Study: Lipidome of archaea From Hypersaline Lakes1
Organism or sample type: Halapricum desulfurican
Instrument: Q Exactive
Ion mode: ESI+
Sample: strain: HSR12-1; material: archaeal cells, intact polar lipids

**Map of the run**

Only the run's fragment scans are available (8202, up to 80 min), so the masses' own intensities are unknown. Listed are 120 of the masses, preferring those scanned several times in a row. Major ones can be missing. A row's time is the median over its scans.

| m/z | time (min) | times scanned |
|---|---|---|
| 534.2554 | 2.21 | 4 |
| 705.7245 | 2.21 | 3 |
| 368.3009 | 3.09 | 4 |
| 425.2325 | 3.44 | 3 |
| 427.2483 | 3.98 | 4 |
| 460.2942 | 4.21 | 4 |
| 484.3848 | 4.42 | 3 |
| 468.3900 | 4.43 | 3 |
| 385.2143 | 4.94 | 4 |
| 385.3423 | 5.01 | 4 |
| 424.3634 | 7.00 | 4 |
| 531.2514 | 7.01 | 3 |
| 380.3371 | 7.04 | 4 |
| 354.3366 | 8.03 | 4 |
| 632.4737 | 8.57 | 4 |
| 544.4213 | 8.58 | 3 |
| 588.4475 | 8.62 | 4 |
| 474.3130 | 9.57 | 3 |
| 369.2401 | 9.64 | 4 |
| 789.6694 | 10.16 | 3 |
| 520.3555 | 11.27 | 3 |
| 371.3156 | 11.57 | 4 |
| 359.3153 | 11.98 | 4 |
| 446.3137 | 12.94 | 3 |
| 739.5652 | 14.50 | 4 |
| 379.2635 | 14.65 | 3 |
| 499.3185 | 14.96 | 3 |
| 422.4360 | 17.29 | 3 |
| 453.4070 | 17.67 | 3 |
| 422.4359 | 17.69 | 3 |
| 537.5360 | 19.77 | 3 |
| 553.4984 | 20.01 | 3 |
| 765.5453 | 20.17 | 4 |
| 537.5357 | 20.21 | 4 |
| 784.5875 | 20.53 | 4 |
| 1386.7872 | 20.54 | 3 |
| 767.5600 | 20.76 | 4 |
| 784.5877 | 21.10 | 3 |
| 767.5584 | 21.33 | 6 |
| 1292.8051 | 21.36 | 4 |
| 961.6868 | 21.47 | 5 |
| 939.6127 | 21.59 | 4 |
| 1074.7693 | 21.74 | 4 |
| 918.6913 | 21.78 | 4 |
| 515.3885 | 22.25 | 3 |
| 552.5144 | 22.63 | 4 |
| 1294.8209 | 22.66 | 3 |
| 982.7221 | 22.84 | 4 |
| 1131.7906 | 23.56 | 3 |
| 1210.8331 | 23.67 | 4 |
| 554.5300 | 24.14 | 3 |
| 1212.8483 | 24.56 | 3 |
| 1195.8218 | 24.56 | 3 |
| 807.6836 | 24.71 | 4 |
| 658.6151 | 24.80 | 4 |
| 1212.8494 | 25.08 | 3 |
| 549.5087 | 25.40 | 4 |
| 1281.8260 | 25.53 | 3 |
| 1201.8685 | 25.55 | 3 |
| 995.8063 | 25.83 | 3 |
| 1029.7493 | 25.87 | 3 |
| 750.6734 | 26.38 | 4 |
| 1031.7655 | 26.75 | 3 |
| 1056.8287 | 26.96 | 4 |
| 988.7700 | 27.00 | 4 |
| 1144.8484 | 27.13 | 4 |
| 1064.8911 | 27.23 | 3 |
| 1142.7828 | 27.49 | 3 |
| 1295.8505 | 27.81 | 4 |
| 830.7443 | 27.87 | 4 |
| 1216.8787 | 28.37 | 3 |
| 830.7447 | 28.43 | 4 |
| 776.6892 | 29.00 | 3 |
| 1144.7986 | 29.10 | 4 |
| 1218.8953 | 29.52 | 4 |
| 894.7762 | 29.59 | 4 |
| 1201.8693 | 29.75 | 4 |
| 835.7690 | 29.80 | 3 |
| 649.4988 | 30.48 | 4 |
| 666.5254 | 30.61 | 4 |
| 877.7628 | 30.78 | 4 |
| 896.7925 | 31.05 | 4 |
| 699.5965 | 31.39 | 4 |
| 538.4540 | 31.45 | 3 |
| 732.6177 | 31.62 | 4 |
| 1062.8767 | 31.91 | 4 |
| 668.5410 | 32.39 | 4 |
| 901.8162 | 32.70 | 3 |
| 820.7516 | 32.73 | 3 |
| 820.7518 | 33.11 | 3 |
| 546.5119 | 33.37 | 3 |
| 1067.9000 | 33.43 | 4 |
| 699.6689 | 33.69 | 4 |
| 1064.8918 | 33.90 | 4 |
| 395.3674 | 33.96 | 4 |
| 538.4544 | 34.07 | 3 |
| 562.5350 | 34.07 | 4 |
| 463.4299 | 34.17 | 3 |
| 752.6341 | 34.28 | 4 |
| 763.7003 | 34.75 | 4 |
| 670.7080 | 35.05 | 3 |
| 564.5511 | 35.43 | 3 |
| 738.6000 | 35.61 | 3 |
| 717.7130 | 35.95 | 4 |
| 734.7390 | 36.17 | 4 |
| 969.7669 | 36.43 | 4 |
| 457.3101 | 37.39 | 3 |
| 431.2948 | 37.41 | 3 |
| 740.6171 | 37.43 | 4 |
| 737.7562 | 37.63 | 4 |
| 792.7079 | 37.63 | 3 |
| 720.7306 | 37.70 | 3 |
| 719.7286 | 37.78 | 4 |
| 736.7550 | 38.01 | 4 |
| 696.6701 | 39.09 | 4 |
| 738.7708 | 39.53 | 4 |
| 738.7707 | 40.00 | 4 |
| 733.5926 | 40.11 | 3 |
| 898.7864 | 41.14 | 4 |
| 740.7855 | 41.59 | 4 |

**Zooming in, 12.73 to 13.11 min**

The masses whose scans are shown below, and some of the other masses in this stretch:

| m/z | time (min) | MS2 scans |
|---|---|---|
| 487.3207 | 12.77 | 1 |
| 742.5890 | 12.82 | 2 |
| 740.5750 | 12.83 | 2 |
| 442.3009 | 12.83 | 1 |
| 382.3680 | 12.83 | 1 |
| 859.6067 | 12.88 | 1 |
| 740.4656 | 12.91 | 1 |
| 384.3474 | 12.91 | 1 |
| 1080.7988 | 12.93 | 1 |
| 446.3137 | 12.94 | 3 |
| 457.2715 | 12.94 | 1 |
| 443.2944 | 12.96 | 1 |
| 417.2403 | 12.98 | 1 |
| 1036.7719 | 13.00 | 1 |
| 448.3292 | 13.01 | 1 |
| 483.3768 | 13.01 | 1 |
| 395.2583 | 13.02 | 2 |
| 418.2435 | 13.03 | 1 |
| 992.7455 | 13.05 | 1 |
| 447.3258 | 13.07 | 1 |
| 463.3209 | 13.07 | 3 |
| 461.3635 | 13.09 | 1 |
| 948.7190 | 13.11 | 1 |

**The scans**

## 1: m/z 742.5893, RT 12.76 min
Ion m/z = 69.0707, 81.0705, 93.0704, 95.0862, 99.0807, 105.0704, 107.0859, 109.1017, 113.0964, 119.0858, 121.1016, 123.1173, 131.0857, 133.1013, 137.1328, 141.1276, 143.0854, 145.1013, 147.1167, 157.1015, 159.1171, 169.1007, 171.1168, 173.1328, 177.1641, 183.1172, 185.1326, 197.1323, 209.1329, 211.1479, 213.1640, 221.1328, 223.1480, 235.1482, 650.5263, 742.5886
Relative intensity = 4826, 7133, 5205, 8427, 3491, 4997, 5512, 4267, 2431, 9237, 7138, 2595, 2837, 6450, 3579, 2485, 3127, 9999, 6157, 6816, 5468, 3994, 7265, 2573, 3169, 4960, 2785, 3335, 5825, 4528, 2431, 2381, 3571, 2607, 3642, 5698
Low-mass fragments fit 173.1328 C13H17+, 157.1015 C12H13+, 141.1276 C9H17O+, 137.1328 C10H17+, 133.1013 C10H13+, 131.0857 C10H11+, 123.1173 C9H15+, 121.1016 C9H13+, 119.0858 C9H11+, 113.0964 C7H13O+, 109.1017 C8H13+, 107.0859 C8H11+, 105.0704 C8H9+, 99.0807 C6H11O+, 95.0862 C7H11+, 93.0704 C7H9+, 81.0705 C6H9+, 69.0707 C5H9+. Formula: undetermined. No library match.

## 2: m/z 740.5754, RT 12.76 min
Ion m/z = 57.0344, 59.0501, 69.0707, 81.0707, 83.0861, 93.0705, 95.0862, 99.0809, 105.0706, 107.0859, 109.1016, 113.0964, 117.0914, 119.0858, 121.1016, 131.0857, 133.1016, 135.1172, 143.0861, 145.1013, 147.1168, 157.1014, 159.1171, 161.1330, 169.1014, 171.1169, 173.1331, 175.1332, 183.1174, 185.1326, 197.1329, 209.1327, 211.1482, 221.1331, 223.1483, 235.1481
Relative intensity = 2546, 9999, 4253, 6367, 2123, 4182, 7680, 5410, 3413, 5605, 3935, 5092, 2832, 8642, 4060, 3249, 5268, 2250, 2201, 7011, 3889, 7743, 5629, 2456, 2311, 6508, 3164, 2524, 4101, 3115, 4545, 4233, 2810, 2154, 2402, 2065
Low-mass fragments fit 173.1331 C13H17+, 161.1330 C12H17+, 143.0861 C11H11+, 135.1172 C10H15+, 133.1016 C10H13+, 131.0857 C10H11+, 121.1016 C9H13+, 119.0858 C9H11+, 117.0914 C6H13O2+, 113.0964 C7H13O+, 109.1016 C8H13+, 107.0859 C8H11+, 105.0706 C8H9+, 99.0809 C6H11O+, 95.0862 C7H11+, 93.0705 C7H9+, 83.0861 C6H11+, 81.0707 C6H9+. Formula: undetermined. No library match.

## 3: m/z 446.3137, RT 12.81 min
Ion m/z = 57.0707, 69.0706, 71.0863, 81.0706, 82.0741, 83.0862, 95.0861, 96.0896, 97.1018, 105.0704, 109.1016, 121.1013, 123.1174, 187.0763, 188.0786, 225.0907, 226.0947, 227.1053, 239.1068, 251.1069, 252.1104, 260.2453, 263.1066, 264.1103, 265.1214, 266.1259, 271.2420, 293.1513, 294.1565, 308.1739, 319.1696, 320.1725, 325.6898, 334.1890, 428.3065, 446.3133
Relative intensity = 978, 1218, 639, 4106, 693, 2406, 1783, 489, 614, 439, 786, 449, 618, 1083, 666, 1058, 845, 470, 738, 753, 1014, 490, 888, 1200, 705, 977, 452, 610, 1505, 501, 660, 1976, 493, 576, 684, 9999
Low-mass fragments fit 123.1174 C9H15+, 121.1013 C9H13+, 109.1016 C8H13+, 105.0704 C8H9+, 97.1018 C7H13+, 95.0861 C7H11+, 83.0862 C6H11+, 81.0706 C6H9+, 71.0863 C5H11+, 69.0706 C5H9+. Formula: undetermined. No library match.

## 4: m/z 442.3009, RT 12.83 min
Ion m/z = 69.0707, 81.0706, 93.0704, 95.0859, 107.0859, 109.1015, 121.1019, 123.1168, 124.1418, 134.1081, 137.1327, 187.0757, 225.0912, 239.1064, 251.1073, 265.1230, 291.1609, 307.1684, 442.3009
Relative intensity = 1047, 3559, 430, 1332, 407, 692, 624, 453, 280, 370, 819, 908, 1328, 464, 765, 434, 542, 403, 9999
Low-mass fragments fit 137.1327 C10H17+, 121.1019 C9H13+, 109.1015 C8H13+, 107.0859 C8H11+, 95.0859 C7H11+, 93.0704 C7H9+, 81.0706 C6H9+. Formula: undetermined. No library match.

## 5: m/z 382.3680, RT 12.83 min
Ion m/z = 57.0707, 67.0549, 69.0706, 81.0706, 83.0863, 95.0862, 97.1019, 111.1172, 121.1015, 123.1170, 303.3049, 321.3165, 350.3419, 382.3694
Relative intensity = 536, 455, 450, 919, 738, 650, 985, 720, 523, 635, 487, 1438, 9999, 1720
Ion formula C24H48NO2+; adduct and structure open.

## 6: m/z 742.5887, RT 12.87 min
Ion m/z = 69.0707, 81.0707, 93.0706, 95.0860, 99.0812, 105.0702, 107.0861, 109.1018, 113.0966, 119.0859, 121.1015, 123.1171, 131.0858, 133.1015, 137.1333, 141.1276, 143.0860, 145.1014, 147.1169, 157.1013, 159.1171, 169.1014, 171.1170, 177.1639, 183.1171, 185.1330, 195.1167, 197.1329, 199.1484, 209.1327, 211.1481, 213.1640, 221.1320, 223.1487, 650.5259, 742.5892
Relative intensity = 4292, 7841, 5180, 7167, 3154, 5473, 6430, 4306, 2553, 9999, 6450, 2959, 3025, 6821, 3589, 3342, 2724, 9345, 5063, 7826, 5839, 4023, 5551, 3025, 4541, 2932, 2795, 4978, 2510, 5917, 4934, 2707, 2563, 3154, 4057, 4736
Low-mass fragments fit 159.1171 C12H15+, 145.1014 C11H13+, 143.0860 C11H11+, 141.1276 C9H17O+, 137.1333 C10H17+, 133.1015 C10H13+, 131.0858 C10H11+, 123.1171 C9H15+, 121.1015 C9H13+, 119.0859 C9H11+, 113.0966 C7H13O+, 109.1018 C8H13+, 107.0861 C8H11+, 105.0702 C8H9+, 99.0812 C6H11O+, 95.0860 C7H11+, 93.0706 C7H9+, 81.0707 C6H9+. Formula: undetermined. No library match.

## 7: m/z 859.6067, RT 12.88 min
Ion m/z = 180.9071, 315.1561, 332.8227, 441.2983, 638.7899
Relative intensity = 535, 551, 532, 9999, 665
Tentative composition C52H84NaO8+.
Annotated peaks: 441.2983 C26H42NaO4+

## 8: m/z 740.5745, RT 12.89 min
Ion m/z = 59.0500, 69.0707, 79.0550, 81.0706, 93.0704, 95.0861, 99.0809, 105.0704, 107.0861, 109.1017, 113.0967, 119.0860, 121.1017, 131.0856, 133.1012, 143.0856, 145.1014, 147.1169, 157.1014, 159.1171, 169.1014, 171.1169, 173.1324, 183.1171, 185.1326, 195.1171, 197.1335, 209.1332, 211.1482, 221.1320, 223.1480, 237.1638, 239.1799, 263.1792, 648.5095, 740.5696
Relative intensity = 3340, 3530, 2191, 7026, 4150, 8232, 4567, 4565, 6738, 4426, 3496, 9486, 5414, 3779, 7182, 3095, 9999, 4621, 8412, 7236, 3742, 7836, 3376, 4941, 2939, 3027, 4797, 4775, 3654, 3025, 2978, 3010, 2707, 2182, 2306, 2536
Low-mass fragments fit 159.1171 C12H15+, 145.1014 C11H13+, 121.1017 C9H13+, 119.0860 C9H11+, 113.0967 C7H13O+, 109.1017 C8H13+, 107.0861 C8H11+, 105.0704 C8H9+, 99.0809 C6H11O+, 95.0861 C7H11+, 93.0704 C7H9+, 81.0706 C6H9+, 79.0550 C6H7+, 69.0707 C5H9+. Formula: undetermined. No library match.

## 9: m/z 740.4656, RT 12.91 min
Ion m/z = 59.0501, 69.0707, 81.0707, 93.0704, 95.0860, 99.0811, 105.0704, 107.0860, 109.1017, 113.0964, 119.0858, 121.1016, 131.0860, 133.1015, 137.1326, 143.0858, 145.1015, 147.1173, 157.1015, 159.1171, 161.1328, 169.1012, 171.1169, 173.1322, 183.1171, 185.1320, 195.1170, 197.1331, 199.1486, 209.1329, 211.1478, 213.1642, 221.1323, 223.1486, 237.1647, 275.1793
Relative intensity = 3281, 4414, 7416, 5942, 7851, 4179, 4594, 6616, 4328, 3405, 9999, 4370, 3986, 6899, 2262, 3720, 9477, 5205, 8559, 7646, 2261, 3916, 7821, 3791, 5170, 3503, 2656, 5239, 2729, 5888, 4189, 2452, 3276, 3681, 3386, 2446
Low-mass fragments fit 161.1328 C12H17+, 157.1015 C12H13+, 147.1173 C11H15+, 145.1015 C11H13+, 143.0858 C11H11+, 133.1015 C10H13+, 131.0860 C10H11+, 121.1016 C9H13+, 119.0858 C9H11+, 113.0964 C7H13O+, 109.1017 C8H13+, 107.0860 C8H11+, 105.0704 C8H9+, 99.0811 C6H11O+, 95.0860 C7H11+, 93.0704 C7H9+, 81.0707 C6H9+. Formula: undetermined. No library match.

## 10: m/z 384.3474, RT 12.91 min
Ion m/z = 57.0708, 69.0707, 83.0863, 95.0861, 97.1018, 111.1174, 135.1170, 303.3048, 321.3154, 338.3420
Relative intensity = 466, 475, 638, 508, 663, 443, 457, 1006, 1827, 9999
Ion formula C23H46NO3+; adduct and structure open.

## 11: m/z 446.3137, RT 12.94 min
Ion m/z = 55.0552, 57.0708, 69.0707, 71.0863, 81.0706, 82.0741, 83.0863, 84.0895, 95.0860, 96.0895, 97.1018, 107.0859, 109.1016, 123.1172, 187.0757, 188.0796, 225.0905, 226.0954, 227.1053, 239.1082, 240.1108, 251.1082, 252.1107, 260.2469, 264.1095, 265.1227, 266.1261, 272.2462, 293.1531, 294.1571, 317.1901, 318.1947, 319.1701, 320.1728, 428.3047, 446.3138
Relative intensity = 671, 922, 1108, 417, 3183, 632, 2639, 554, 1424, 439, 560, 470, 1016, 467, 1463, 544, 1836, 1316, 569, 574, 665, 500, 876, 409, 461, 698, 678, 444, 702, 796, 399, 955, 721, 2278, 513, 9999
Mass differences fit H2O to 428.3047. Low-mass fragments fit 123.1172 C9H15+, 109.1016 C8H13+, 107.0859 C8H11+, 97.1018 C7H13+, 95.0860 C7H11+, 83.0863 C6H11+, 81.0706 C6H9+, 71.0863 C5H11+, 69.0707 C5H9+. Formula: undetermined. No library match.

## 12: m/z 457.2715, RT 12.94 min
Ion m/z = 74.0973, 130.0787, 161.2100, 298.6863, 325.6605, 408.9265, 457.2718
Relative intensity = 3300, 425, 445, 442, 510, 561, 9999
Tentative composition C26H42KO4+. This ion alone may not settle the call.

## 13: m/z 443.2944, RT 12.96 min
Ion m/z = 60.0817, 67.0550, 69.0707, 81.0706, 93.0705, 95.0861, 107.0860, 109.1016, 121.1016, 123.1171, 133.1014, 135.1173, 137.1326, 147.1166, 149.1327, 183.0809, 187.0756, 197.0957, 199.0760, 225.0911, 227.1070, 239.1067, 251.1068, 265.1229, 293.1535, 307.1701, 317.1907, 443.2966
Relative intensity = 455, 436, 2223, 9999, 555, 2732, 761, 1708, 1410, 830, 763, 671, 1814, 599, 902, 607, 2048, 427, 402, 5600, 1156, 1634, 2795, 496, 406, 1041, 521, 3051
Ion formula C31H39O2+; adduct and structure open.
Annotated peaks: 443.2966 C31H39O2+ (precursor) | 317.1907 C23H25O+ loss of C8H14O | 307.1701 C21H23O2+ loss of C10H16 | 265.1229 C18H17O2+ loss of C13H22 | 227.1070 C15H15O2+ | 225.0911 C15H13O2+ | 199.0760 C13H11O2+ | 187.0756 C12H11O2+ | 183.0809 C13H11O+ | 149.1327 C11H17+ | 147.1166 C11H15+ | 137.1326 C10H17+ | 135.1173 C10H15+ | 133.1014 C10H13+ | 123.1171 C9H15+ | 121.1016 C9H13+ | 109.1016 C8H13+ | 107.0860 C8H11+ | 95.0861 C7H11+ | 93.0705 C7H9+ | 81.0706 C6H9+ | 69.0707 C5H9+ | 67.0550 C5H7+

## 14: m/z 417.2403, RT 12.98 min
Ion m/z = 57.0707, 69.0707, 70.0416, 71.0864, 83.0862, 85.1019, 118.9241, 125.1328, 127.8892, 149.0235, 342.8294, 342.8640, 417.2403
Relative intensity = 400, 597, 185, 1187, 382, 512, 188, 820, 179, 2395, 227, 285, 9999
Ion formula C26H34NaO3+; adduct and structure open. This ion alone may not settle the call.
Annotated peaks: 417.2403 C26H34NaO3+ (precursor) | 149.0235 C8H5O3+ | 125.1328 C9H17+ | 85.1019 C6H13+ | 83.0862 C6H11+ | 71.0864 C5H11+ | 69.0707 C5H9+ | 57.0707 C4H9+

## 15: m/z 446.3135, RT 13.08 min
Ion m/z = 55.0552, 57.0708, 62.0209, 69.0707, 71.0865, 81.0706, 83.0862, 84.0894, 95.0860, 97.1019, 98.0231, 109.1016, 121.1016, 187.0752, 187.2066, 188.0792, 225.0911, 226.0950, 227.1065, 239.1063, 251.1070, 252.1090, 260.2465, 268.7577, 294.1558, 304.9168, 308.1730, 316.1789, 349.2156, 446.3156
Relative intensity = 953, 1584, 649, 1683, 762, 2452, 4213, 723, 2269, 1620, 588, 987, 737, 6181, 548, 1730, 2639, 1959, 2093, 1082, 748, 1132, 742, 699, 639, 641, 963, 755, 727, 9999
Ion formula C31H41O2+; adduct and structure open. The selected precursor is its M+1 isotope peak.

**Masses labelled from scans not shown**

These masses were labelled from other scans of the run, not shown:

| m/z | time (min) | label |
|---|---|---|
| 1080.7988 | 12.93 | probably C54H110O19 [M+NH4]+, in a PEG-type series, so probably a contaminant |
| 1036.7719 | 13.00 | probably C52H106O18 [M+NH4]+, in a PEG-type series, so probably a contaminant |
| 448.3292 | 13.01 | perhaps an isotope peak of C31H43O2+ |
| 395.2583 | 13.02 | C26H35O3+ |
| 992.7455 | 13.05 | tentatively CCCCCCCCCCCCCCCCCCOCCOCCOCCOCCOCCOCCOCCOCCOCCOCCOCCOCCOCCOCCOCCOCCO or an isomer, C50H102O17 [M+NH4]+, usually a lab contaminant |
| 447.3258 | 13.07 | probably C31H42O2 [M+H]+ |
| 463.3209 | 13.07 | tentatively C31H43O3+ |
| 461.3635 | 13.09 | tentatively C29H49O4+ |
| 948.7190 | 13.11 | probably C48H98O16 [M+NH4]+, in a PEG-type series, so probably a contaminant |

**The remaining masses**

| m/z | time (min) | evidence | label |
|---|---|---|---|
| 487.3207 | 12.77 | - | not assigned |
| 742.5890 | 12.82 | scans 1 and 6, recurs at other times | not assigned (perhaps background, or a peak's tail) |
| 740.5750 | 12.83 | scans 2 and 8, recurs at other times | not assigned (perhaps background, or a peak's tail) |
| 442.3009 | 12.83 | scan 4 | not assigned |
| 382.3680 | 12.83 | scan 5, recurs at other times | probably C24H48NO2+ (perhaps background, or a peak's tail) |
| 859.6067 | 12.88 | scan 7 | tentatively C52H84NaO8+ |
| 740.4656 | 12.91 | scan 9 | not assigned |
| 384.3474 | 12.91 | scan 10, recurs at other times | probably C23H46NO3+ (perhaps background, or a peak's tail) |
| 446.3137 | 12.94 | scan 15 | perhaps an isotope peak of C31H41O2+ |
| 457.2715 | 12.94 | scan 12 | tentatively C26H42KO4+ |
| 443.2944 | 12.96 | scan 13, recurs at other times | C31H39O2+ (perhaps background, or a peak's tail) |
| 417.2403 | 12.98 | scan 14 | probably C26H34NaO3+ |
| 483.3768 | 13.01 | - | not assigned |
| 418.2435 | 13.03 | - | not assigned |